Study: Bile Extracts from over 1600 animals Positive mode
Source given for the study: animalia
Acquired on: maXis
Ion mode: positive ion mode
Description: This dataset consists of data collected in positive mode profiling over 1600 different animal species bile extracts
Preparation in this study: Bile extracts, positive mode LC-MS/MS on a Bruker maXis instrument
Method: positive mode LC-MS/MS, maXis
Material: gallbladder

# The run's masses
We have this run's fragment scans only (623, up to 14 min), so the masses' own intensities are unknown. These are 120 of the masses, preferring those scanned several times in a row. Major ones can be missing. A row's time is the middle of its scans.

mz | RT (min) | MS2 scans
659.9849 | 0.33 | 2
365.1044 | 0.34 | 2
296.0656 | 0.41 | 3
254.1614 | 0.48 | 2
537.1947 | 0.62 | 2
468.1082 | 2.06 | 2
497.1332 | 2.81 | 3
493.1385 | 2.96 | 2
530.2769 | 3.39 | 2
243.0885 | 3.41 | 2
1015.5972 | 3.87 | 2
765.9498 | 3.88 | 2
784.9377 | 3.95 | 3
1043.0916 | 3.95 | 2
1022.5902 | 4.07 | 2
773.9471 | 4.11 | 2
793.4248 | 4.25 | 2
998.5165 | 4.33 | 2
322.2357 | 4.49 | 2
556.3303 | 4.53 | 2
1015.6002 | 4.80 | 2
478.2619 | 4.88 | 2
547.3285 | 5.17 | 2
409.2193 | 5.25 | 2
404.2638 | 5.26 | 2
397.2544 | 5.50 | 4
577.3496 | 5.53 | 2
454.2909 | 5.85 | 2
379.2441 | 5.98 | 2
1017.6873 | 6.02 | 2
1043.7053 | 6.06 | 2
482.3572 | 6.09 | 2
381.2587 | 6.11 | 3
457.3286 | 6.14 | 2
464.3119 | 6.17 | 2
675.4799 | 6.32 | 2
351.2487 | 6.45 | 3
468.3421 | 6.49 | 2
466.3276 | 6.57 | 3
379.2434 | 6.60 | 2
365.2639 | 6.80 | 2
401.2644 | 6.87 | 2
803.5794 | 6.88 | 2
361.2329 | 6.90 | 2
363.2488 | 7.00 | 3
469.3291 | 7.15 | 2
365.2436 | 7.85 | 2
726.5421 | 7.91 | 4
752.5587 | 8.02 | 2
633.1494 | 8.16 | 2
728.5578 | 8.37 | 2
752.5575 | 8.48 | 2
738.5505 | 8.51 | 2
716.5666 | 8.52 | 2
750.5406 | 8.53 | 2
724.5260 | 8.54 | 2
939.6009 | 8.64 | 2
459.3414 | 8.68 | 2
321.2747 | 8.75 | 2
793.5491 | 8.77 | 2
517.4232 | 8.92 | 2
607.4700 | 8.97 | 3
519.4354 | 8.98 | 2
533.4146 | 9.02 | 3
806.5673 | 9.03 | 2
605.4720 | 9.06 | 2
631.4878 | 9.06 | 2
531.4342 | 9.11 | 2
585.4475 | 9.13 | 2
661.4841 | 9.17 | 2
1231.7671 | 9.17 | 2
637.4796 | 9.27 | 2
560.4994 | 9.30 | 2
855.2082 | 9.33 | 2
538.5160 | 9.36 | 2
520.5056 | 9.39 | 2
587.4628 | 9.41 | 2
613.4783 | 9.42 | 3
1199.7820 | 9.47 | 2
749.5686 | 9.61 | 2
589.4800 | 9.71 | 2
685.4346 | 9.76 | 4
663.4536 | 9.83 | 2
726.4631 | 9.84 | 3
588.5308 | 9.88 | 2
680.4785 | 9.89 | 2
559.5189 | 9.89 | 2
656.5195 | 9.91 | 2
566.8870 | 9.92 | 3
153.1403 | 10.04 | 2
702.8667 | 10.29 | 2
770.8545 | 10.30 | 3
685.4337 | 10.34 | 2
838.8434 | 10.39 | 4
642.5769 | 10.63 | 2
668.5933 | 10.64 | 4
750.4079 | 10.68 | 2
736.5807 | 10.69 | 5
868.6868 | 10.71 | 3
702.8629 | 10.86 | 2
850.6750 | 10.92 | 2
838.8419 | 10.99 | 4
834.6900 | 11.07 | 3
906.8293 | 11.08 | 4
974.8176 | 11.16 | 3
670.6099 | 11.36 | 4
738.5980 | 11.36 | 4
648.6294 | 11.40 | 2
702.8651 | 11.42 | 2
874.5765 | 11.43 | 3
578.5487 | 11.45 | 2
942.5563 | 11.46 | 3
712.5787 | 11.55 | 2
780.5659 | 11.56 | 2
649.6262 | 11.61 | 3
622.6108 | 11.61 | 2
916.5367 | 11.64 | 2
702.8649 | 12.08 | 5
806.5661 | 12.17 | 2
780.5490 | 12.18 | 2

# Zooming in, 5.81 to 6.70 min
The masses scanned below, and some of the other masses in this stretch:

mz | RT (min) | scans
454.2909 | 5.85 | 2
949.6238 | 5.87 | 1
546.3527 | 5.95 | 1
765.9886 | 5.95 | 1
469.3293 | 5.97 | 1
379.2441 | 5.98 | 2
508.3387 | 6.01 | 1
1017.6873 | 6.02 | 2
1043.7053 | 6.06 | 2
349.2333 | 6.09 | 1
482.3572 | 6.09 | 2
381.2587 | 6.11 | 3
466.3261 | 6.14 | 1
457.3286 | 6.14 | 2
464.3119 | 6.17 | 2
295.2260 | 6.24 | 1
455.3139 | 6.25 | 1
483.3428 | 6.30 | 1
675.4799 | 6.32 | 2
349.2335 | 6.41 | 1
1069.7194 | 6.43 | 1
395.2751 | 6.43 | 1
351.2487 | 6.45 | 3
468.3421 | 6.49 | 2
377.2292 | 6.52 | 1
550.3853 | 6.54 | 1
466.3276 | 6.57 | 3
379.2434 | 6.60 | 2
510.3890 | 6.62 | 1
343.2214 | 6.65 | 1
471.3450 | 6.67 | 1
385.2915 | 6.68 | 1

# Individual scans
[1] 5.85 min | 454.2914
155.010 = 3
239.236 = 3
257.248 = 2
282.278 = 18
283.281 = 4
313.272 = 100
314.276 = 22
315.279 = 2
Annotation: [M+H]+ of LPE 16:0, C21H44NO7P (rule-based lipid annotation).

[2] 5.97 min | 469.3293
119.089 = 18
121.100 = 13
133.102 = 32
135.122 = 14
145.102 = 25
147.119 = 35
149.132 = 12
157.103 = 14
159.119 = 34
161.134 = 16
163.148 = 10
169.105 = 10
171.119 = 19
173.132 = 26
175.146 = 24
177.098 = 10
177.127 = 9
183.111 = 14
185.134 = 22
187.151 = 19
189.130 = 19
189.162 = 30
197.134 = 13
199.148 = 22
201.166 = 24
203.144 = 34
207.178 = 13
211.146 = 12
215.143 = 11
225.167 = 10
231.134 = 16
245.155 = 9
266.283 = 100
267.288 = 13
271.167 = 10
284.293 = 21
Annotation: Peaks explained: 203.144 C14H19O+, 133.102 C10H13+. Composition C30H45O4+; not identified further.

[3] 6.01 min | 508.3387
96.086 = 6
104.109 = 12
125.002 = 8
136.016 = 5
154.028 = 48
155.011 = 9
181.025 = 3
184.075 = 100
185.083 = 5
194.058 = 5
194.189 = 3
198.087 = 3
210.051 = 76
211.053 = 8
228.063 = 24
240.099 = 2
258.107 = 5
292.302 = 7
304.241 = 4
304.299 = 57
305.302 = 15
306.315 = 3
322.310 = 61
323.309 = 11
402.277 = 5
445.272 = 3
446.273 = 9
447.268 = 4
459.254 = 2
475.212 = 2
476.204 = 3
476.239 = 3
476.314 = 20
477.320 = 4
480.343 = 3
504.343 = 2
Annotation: Mass differences fit CH4O to 476.314. Tentative composition C25H51NO7P+. Class: Glycerophospholipids.

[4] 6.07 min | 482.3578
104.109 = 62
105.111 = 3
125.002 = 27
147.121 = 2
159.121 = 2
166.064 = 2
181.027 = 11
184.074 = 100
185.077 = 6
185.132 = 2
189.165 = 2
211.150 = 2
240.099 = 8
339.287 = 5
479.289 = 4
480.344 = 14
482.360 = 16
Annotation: Peaks explained: 240.099 C8H19NO5P+, 184.074 C5H15NO4P+, 181.027 C5H10O5P+. Likely the lipid LPC O-16:0 (C24H52NO6P, [M+H]+).

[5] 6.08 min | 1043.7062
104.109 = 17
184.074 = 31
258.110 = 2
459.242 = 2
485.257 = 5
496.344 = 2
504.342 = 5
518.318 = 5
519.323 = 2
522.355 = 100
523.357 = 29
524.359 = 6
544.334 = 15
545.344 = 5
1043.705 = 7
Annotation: Composition C52H105N2O14P2+; not identified further. Much of the strong signal is not assigned to this ion.

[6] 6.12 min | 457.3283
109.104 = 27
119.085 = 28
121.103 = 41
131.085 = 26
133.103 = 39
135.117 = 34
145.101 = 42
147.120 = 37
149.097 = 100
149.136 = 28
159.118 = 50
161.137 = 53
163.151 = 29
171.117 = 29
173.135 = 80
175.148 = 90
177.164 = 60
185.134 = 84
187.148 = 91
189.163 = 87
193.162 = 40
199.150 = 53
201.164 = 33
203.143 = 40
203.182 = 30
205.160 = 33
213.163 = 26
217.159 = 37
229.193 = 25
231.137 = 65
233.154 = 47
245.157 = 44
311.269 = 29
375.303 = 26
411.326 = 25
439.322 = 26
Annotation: Fragment formulas: 231.137 C15H19O2+, 189.163 C14H21+, 187.148 C14H19+, 185.134 C14H17+, 175.148 C13H19+, 149.097 C10H13O+. Ion C29H45O4+, likely [M+H]+ of C29H44O4; structure open.
Structure candidates for C29H44O4 [M+H]+, most likely first:
- 30-Norhederagenin, C=C1CCC2(C(=O)O)CCC3(C)C(=CCC4C5(C)CCC(O)C(C)(CO)C5CCC43C)C2C1 11%
- CC(C)=CCCC1=C2C(CC3(C)C2CC(O)C2C4(C)CCC(O)C(C)C4CCC23C)OC1=O 4%
- not listed 85%

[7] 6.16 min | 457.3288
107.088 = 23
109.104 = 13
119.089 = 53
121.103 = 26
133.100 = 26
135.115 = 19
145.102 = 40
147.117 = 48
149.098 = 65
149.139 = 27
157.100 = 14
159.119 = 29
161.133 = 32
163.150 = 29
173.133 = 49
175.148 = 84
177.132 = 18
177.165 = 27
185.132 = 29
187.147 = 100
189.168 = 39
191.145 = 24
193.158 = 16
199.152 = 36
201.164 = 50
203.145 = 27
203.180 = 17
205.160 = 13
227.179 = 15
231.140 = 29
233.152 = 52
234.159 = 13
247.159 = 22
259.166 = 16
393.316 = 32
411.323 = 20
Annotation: Mass differences fit CH2O2 + H2O to 393.316. Ion C29H45O4+, likely [M+H]+ of C29H44O4; structure open.
Structure candidates for C29H44O4 [M+H]+, most likely first:
- 30-Norhederagenin, C=C1CCC2(C(=O)O)CCC3(C)C(=CCC4C5(C)CCC(O)C(C)(CO)C5CCC43C)C2C1 11%
- CC(C)=CCCC1=C2C(CC3(C)C2CC(O)C2C4(C)CCC(O)C(C)C4CCC23C)OC1=O 4%
- not listed 85%

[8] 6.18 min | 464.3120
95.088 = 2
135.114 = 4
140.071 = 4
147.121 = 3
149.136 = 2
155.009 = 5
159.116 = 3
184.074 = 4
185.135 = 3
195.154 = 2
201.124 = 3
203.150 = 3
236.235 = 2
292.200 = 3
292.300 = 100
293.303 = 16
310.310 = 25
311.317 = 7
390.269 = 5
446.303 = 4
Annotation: Ion C23H47NO6P+, likely [M+H]+ of C23H46NO6P; structure open. Class: Glycerophospholipids.
Structure candidates for C23H46NO6P [M+H]+, most likely first:
- CCCCCC=CCC=CCCCCCCCCNCCOP(=O)(O)OCC(O)CO (in silico) 14%
- not listed 86%

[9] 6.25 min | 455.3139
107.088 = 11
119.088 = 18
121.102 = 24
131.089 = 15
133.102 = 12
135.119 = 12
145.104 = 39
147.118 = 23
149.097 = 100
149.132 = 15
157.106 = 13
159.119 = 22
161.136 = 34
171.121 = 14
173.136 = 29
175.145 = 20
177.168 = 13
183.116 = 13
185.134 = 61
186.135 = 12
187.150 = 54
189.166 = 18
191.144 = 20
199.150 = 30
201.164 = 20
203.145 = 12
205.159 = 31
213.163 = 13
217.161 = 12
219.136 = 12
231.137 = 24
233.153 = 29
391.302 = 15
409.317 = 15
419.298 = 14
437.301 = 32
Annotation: Composition C29H43O4+; not identified further.

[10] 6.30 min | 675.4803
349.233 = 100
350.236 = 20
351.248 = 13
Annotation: Tentative composition C38H68NaO8+.

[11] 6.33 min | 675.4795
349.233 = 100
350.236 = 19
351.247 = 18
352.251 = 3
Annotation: Tentative composition C38H68NaO8+.

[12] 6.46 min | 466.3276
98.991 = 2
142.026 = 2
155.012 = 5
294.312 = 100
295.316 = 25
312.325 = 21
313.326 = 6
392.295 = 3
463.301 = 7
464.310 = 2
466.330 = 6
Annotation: Composition C23H49NO6P+; not identified further. A better scan would help confirm this.

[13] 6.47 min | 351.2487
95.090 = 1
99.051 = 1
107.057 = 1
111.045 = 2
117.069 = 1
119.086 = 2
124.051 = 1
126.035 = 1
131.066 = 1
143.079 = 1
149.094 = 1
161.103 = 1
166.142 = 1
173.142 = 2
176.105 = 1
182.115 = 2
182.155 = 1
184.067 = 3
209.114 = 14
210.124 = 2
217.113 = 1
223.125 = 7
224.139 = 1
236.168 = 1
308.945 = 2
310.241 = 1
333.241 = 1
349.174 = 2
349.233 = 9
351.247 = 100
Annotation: Low-mass fragments fit 119.086 C9H11+, 111.045 C6H7O2+. Formula: undetermined. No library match.

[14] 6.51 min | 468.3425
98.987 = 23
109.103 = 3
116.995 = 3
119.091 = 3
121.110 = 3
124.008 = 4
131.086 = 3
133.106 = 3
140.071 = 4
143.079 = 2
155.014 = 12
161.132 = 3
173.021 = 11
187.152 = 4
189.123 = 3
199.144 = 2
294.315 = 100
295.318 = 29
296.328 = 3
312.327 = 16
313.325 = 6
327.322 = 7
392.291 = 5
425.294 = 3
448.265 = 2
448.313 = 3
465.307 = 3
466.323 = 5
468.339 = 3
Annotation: Fragments: 312.327 C20H42NO+, 294.315 C20H40N+. Likely the lipid LPE O-18:0 (C23H50NO6P, [M+H]+).

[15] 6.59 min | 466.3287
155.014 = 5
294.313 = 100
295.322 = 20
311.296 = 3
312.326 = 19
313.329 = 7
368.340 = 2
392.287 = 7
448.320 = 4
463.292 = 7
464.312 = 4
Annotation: Assigned product ions: 448.320 C23H47NO5P+, 312.326 C20H42NO+. Composition C23H49NO6P+; not identified further.

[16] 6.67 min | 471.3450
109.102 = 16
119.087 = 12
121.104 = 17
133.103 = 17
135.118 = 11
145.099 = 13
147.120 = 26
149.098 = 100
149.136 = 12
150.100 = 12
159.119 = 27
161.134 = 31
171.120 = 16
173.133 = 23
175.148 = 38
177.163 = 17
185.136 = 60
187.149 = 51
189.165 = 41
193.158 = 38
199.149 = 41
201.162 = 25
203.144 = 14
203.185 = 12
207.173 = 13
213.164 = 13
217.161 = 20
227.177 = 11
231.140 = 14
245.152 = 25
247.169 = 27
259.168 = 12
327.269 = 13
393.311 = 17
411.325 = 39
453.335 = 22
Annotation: Composition C30H47O4+; not identified further.

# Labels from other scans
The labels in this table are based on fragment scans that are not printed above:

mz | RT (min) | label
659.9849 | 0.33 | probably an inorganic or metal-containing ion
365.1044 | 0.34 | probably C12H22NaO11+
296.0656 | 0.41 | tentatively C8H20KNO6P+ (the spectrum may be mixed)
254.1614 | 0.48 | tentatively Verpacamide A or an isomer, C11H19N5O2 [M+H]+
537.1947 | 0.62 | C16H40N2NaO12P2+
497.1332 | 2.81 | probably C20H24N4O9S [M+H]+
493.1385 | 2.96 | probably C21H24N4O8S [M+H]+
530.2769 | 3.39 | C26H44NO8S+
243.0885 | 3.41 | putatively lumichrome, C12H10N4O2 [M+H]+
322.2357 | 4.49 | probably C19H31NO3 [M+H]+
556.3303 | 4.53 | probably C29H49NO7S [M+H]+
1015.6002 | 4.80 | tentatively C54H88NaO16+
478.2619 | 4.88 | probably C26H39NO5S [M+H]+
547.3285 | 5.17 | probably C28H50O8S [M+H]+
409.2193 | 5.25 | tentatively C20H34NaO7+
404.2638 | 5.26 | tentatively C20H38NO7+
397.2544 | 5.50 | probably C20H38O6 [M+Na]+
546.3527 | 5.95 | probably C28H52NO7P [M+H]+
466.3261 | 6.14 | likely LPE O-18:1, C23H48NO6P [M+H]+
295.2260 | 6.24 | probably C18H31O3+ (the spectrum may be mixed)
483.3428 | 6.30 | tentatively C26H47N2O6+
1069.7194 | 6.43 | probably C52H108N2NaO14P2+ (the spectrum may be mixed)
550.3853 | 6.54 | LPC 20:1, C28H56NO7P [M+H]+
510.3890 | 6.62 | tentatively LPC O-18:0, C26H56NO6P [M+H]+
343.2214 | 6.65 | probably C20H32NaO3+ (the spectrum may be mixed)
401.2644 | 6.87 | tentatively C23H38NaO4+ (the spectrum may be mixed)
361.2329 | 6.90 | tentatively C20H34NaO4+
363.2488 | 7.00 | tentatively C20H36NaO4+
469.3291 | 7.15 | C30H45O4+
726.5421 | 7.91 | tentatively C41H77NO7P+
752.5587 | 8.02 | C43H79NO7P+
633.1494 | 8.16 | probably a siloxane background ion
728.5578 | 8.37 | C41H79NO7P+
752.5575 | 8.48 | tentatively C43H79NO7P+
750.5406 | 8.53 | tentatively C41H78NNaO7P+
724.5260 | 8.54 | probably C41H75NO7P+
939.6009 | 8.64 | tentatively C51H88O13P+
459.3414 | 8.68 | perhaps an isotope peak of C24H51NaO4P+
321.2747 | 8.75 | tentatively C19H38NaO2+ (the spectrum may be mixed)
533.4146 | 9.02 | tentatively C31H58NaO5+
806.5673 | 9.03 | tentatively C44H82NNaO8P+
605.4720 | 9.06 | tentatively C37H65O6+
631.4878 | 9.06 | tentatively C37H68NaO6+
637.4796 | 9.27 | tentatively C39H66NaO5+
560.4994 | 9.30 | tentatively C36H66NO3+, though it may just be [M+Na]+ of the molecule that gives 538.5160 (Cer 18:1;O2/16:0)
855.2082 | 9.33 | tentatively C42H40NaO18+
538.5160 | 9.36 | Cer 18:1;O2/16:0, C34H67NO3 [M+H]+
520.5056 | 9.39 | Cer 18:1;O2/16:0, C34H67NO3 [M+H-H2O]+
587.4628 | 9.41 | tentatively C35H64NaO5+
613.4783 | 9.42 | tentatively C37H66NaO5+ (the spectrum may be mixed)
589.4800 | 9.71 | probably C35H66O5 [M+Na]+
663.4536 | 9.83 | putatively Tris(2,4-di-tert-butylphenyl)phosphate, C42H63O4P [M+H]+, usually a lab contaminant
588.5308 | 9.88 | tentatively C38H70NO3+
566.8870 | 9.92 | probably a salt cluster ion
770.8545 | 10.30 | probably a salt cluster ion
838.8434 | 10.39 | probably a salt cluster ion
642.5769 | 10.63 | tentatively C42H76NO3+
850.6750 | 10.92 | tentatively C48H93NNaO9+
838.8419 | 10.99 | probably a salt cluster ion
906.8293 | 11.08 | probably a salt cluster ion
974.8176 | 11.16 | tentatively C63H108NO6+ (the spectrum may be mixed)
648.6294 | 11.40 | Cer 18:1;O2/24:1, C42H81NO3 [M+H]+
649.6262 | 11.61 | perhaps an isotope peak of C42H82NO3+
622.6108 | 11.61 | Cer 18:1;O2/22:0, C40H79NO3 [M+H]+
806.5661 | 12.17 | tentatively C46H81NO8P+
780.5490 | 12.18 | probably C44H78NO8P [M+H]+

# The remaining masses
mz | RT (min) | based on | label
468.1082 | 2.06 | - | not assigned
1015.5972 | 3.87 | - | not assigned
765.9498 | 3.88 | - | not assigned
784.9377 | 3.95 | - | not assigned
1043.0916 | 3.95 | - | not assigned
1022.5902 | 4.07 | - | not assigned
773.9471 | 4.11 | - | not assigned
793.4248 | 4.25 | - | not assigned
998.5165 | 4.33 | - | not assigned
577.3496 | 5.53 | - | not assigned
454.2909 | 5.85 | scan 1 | LPE 16:0, C21H44NO7P [M+H]+
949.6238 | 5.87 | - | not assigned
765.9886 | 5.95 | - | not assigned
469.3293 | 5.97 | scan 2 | probably C30H45O4+
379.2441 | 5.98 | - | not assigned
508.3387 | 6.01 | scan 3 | tentatively C25H51NO7P+
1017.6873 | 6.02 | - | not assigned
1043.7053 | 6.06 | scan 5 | probably C52H105N2O14P2+ (the spectrum may be mixed)
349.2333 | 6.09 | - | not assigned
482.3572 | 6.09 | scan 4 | likely LPC O-16:0, C24H52NO6P [M+H]+
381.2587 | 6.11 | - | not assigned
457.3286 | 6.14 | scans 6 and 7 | probably C29H44O4 [M+H]+
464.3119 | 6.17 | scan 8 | probably C23H46NO6P [M+H]+
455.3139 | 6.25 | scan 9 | C29H43O4+
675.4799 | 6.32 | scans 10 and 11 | tentatively C38H68NaO8+
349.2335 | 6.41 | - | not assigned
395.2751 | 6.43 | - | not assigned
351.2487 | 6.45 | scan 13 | not assigned
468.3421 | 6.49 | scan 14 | likely LPE O-18:0, C23H50NO6P [M+H]+
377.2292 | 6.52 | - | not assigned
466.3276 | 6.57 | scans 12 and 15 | probably C23H49NO6P+
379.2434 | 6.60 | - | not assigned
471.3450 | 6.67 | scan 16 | C30H47O4+
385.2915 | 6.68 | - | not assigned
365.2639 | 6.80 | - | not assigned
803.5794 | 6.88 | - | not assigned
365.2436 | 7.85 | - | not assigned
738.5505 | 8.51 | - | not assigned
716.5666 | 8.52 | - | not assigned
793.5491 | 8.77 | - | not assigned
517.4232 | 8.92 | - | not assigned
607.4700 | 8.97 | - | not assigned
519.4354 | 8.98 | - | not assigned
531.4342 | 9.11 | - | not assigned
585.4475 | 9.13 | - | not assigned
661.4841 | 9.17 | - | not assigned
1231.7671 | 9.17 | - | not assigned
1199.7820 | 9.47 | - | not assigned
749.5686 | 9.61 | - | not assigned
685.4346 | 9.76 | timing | probably [M+Na]+ of the molecule that gives 663.4536 (putatively Tris(2,4-di-tert-butylphenyl)phosphate), usually a lab contaminant
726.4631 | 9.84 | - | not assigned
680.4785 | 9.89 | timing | probably [M+NH4]+ of the molecule that gives 663.4536 (putatively Tris(2,4-di-tert-butylphenyl)phosphate), usually a lab contaminant
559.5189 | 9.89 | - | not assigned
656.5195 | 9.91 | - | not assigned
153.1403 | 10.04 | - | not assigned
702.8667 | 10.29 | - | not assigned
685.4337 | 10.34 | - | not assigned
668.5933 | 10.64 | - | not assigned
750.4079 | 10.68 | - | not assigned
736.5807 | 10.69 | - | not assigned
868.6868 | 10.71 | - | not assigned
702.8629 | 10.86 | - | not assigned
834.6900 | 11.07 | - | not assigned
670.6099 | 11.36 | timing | probably [M+Na]+ of the molecule that gives 648.6294 (Cer 18:1;O2/24:1)
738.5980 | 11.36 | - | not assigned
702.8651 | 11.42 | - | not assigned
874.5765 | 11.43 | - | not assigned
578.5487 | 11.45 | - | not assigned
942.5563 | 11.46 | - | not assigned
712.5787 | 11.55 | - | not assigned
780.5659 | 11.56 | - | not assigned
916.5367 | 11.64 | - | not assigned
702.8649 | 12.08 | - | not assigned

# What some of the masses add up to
- At 9.83 min, 3 masses probably come from one molecule, putatively Tris(2,4-di-tert-butylphenyl)phosphate (C42H63O4P), usually a lab contaminant: 663.4536 [M+H]+, 685.4346 [M+Na]+ and 680.4785 [M+NH4]+.
- At 11.40 min, 2 masses probably come from one molecule, Cer 18:1;O2/24:1 (C42H81NO3): 648.6294 [M+H]+ and 670.6099 [M+Na]+.